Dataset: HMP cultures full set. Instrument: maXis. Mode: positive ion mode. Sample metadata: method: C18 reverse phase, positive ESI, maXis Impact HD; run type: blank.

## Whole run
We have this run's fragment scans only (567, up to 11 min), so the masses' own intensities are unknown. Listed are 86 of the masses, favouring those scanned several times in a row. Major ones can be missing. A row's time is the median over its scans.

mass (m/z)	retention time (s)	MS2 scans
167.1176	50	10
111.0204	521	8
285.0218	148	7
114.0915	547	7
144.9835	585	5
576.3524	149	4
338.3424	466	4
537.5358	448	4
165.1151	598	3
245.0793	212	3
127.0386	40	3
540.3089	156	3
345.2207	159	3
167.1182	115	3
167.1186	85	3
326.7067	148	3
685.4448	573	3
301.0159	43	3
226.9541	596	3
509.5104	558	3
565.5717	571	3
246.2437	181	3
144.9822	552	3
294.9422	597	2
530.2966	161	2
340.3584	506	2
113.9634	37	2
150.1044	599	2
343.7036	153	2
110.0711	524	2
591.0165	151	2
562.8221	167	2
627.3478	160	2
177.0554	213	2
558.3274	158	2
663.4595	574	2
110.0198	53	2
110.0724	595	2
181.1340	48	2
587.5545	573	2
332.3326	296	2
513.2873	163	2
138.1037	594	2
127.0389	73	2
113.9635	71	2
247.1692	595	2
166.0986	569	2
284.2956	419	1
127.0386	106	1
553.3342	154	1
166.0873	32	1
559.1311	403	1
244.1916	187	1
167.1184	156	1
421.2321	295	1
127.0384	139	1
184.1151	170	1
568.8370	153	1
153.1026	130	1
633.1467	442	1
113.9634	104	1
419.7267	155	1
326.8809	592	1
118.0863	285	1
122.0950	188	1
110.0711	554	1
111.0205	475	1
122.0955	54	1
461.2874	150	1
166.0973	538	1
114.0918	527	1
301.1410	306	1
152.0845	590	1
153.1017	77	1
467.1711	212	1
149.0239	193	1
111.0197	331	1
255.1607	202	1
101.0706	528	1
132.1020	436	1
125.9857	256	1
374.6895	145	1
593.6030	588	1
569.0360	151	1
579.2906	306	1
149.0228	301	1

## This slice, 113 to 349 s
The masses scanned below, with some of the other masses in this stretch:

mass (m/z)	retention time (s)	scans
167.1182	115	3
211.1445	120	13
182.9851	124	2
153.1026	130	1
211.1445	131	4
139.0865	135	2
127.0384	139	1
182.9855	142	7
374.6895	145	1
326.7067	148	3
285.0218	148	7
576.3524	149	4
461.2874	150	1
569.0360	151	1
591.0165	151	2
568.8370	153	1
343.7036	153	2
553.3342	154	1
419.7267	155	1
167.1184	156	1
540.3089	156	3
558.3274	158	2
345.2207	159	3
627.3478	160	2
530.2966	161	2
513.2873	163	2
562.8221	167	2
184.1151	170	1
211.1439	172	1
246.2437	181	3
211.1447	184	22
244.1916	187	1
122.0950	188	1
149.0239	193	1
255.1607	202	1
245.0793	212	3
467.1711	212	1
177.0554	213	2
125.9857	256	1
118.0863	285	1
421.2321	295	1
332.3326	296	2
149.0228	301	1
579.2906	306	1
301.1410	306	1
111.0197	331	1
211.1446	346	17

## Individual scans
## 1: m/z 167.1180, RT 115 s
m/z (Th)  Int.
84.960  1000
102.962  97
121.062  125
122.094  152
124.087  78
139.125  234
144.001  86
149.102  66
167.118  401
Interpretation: Ion formula probably C9H15N2O+. This scan alone may not settle the call. Much of the strong signal is not assigned to this ion.

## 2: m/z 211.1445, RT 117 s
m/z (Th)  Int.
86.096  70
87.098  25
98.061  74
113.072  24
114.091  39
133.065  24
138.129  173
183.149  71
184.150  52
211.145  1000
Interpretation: Neutral losses: CO to 183.149. Ion formula probably C11H19N2O2+.

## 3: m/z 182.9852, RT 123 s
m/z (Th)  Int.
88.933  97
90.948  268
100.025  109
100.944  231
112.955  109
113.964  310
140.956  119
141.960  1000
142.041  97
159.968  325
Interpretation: Likely inorganic or metal-containing ion. This scan alone may not settle the call.

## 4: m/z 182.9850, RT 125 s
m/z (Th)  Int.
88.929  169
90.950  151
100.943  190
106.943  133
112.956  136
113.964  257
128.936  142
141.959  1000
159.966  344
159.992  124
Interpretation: Likely inorganic or metal-containing ion. This scan alone may not settle the call.

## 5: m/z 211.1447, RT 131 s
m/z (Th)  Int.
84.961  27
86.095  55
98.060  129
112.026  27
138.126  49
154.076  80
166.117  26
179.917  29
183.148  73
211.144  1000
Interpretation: Tentatively Cyclo(proline-leucine), CC(C)CC1NC(=O)C2CCCN2C1=O or a related isomer (C11H18N2O2, [M+H]+).

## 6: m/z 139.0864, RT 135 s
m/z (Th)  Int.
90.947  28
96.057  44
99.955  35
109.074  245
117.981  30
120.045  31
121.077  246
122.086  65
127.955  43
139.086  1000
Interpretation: The ion is C7H11N2O+. This scan alone may not settle the call.

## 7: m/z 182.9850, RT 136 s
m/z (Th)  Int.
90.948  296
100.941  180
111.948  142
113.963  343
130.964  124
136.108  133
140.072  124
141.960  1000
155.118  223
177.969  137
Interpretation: Likely inorganic or metal-containing ion. This scan alone may not settle the call.

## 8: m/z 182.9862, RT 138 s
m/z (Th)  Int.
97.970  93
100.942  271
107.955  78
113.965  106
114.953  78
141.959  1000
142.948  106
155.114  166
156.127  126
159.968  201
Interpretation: Likely inorganic or metal-containing ion. This scan alone may not settle the call.

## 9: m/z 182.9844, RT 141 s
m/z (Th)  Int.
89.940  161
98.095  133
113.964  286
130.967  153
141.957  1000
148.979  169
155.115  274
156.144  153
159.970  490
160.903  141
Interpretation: Likely inorganic or metal-containing ion. This scan alone may not settle the call.

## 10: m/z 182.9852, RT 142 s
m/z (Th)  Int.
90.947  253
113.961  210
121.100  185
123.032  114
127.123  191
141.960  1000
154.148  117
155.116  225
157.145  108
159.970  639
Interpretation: Likely inorganic or metal-containing ion. This scan alone may not settle the call.

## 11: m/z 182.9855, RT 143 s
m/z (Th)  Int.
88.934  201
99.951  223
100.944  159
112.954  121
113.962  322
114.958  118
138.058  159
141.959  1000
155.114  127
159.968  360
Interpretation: Likely inorganic or metal-containing ion. This scan alone may not settle the call.

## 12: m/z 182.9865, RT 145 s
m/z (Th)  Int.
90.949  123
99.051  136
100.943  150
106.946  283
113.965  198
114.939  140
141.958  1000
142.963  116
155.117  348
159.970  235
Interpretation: Likely inorganic or metal-containing ion. This scan alone may not settle the call.

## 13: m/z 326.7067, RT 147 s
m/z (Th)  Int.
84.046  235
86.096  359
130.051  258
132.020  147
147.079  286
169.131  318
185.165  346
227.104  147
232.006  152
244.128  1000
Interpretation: Low-mass fragments fit 86.096 C5H12N+. Commonly read as 86.096 (leucine or isoleucine immonium), though other structures fit.

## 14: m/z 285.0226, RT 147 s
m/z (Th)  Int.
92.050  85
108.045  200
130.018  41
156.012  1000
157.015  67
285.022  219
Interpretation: [M+H]+ of C10H9ClN4O2S: Sulfachloropyridazine, Nc1ccc(S(=O)(=O)Nc2ccc(Cl)nn2)cc1.

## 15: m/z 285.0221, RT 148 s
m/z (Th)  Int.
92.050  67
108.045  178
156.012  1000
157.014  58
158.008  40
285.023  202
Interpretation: [M+H]+ of C10H9ClN4O2S: Sulfachloropyridazine, Nc1ccc(S(=O)(=O)Nc2ccc(Cl)nn2)cc1.

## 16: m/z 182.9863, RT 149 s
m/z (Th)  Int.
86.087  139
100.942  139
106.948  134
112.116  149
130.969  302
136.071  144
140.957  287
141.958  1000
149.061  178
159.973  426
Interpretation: Likely inorganic or metal-containing ion. This scan alone may not settle the call.

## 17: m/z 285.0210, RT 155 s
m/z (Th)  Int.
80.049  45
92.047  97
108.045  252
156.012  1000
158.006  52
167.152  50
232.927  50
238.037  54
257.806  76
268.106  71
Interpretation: [M+H]+ of C10H9ClN4O2S, probably Sulfachloropyridazine, Nc1ccc(S(=O)(=O)Nc2ccc(Cl)nn2)cc1. Likely class: Benzene and substituted derivatives.
Structure candidates for C10H9ClN4O2S [M+H]+, most likely first:
  Sulfachloropyridazine, Nc1ccc(S(=O)(=O)Nc2ccc(Cl)nn2)cc1 (0.84)
  Sulfaclozine, Nc1ccc(S(=O)(=O)Nc2cncc(Cl)n2)cc1 (0.04)
  something else (0.12)

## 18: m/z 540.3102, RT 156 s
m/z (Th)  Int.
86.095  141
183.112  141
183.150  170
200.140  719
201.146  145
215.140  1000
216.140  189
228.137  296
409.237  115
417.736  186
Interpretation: Low-mass fragments fit 86.095 C5H12N+.

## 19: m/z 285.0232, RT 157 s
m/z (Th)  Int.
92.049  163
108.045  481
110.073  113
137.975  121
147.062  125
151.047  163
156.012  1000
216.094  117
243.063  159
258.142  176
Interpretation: No annotation.

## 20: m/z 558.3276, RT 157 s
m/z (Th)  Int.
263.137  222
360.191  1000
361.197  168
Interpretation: Tentatively CC(C)C(N)C(=O)NC(C(=O)N1CCCC1C(=O)N1CCCC1C(=O)NC(Cc1ccccc1)C(=O)O)C(C)C or a related isomer (C29H43N5O6, [M+H]+). Likely class: Polypeptides.

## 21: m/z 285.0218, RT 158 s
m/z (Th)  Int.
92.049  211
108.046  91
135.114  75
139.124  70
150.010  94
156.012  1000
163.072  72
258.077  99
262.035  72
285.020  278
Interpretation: The ion is C10H10ClN4O2S+.

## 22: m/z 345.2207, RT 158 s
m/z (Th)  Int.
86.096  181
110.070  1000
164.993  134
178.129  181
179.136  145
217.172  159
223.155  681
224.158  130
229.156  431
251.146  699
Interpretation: Low-mass fragments fit 86.096 C5H12N+. Commonly read as 86.096 (leucine or isoleucine immonium), though other structures fit.

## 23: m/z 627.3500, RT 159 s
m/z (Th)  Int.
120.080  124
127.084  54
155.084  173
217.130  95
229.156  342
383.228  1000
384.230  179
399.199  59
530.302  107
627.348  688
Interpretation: Tentatively Isoleucine, L-prolyl-phenylalanyl-prolylglycyl-prolyl-, CCC(C)C(NC(=O)C1CCCN1C(=O)CNC(=O)C1CCCN1C(=O)C(Cc1ccccc1)NC(=O)C1CCCN1)C(=O)O or a related isomer (C32H46N6O7, [M+H]+).

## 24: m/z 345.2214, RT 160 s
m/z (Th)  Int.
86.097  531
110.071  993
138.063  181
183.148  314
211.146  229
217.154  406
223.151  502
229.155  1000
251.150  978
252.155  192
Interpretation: Low-mass fragments fit 86.097 C5H12N+. Commonly read as 86.097 (leucine or isoleucine immonium), though other structures fit.

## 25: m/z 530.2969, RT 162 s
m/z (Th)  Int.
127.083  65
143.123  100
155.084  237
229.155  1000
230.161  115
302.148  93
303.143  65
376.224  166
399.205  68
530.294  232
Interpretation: Ion formula probably C27H40N5O6+.
Structure candidates for C27H39N5O6 [M+H]+, most likely first:
  CCC(C)C(NC(=O)C1CCCN1C(=O)C(Cc1ccccc1)NC(=O)C1CCCN1C(=O)CN)C(=O)O (0.17)
  CC(C)CC(NC(=O)C1CCCN1C(=O)C(Cc1ccccc1)NC(=O)C1CCCN1C(=O)CN)C(=O)O (0.03)
  CCC(C)C(NC(=O)C1CCCN1C(=O)C(Cc1ccccc1)NC(=O)CNC(=O)C1CCCN1)C(=O)O (in silico) (0.03)
  CC=C(NC(=O)C(C)N)C(=O)NC(Cc1ccccc1)C(=O)N1CCCC1C(=O)NC(CC(C)C)C(=O)O (in silico) (0.03)
  something else (0.74)

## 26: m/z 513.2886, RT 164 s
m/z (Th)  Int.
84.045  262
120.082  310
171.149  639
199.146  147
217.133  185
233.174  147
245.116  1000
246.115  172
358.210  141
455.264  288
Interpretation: Low-mass fragments fit 120.082 C8H10N+, 84.045 C4H6NO+. Commonly read as 120.082 (phenylalanine immonium), 84.045 (glutamate or glutamine fragment), though other structures fit.

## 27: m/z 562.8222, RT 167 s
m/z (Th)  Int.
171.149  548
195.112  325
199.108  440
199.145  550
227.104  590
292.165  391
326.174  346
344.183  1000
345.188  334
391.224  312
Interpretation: Low-mass fragments fit 171.149 C9H19N2O+.

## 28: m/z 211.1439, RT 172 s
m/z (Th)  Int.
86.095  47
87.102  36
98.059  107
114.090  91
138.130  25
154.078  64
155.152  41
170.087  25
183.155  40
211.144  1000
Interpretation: [M+H]+ of C11H18N2O2: Cyclo(proline-leucine), CC(C)CC1NC(=O)C2CCCN2C1=O, or an isomer much like it.

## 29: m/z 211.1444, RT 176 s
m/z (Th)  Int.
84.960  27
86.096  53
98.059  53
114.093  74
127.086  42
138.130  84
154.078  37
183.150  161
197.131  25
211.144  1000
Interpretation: Neutral losses: CO to 183.150. The ion is C11H19N2O2+.

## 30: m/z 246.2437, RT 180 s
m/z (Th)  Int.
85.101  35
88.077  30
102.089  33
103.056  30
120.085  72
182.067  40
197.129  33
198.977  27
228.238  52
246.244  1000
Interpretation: Ion formula probably C14H32NO2+.

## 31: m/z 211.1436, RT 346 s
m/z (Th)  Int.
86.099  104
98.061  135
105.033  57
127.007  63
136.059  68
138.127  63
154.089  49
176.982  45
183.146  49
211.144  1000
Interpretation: Tentatively Cyclo(proline-leucine), CC(C)CC1NC(=O)C2CCCN2C1=O or a related isomer (C11H18N2O2, [M+H]+).

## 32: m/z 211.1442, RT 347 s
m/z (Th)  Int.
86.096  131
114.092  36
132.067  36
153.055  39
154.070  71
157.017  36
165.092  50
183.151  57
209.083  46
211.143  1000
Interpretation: Tentatively Cyclo(proline-leucine), CC(C)CC1NC(=O)C2CCCN2C1=O or a related isomer (C11H18N2O2, [M+H]+).

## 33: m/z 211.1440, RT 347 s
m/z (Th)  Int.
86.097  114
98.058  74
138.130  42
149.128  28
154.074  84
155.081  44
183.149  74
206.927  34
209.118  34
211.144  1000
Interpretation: Neutral losses: CO to 183.149, C4H8 to 155.081. Tentatively Cyclo(proline-leucine), CC(C)CC1NC(=O)C2CCCN2C1=O or a related isomer (C11H18N2O2, [M+H]+).

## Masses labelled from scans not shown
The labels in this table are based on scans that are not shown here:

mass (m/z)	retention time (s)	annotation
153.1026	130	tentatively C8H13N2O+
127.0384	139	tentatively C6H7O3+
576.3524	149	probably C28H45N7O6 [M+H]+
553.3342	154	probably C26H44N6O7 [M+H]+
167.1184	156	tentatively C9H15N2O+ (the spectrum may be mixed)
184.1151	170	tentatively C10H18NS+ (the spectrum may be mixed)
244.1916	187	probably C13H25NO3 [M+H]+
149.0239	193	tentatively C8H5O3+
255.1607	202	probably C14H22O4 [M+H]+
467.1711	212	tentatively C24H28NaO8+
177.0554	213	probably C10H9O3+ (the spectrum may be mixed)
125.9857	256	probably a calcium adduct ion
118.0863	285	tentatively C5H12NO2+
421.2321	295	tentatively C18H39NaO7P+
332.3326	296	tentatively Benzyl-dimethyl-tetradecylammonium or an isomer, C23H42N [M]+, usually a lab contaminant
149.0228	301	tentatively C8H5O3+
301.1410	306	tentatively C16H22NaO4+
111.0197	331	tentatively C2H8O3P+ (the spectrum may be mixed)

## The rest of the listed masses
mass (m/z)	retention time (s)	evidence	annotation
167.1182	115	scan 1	tentatively C9H15N2O+ (the spectrum may be mixed)
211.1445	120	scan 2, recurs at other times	tentatively C11H19N2O2+ (perhaps background, or a peak's tail)
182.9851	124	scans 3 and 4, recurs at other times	probably an inorganic or metal-containing ion (perhaps background, or a peak's tail)
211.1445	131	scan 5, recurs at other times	tentatively Cyclo(proline-leucine) or an isomer, C11H18N2O2 [M+H]+ (perhaps background, or a peak's tail)
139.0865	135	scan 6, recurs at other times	probably C7H11N2O+ (perhaps background, or a peak's tail)
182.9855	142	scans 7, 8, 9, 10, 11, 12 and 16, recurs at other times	probably an inorganic or metal-containing ion (perhaps background, or a peak's tail)
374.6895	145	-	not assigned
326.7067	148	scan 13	not assigned
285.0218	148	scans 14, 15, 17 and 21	likely Sulfachloropyridazine, C10H9ClN4O2S [M+H]+, often an added standard
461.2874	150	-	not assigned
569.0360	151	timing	probably [2M+H]+ of the molecule that gives 285.0218 (likely Sulfachloropyridazine), often an added standard
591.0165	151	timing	probably [2M+Na]+ of the molecule that gives 285.0218 (likely Sulfachloropyridazine), often an added standard
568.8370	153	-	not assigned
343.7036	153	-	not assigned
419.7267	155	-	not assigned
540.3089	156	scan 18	not assigned
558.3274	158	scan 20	tentatively CC(C)C(N)C(=O)NC(C(=O)N1CCCC1C(=O)N1CCCC1C(=O)NC(Cc1ccccc1)C(=O)O)C(C)C or an isomer, C29H43N5O6 [M+H]+
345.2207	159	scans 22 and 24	not assigned
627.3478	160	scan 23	tentatively Isoleucine, L-prolyl-phenylalanyl-prolylglycyl-prolyl- or an isomer, C32H46N6O7 [M+H]+
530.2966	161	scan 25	tentatively C27H40N5O6+
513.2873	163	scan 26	not assigned
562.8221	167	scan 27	not assigned
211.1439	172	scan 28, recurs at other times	likely Cyclo(proline-leucine) or an isomer, C11H18N2O2 [M+H]+ (perhaps background, or a peak's tail)
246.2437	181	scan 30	tentatively C14H32NO2+
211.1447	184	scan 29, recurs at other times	probably C11H19N2O2+ (perhaps background, or a peak's tail)
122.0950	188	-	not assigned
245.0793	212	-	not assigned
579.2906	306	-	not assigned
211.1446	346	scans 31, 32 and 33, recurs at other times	tentatively Cyclo(proline-leucine) or an isomer, C11H18N2O2 [M+H]+ (perhaps background, or a peak's tail)

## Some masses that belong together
- At 148 s, 3 masses probably come from one molecule, likely Sulfachloropyridazine (C10H9ClN4O2S), often an added standard: 285.0218 [M+H]+, 569.0360 [2M+H]+ and 591.0165 [2M+Na]+.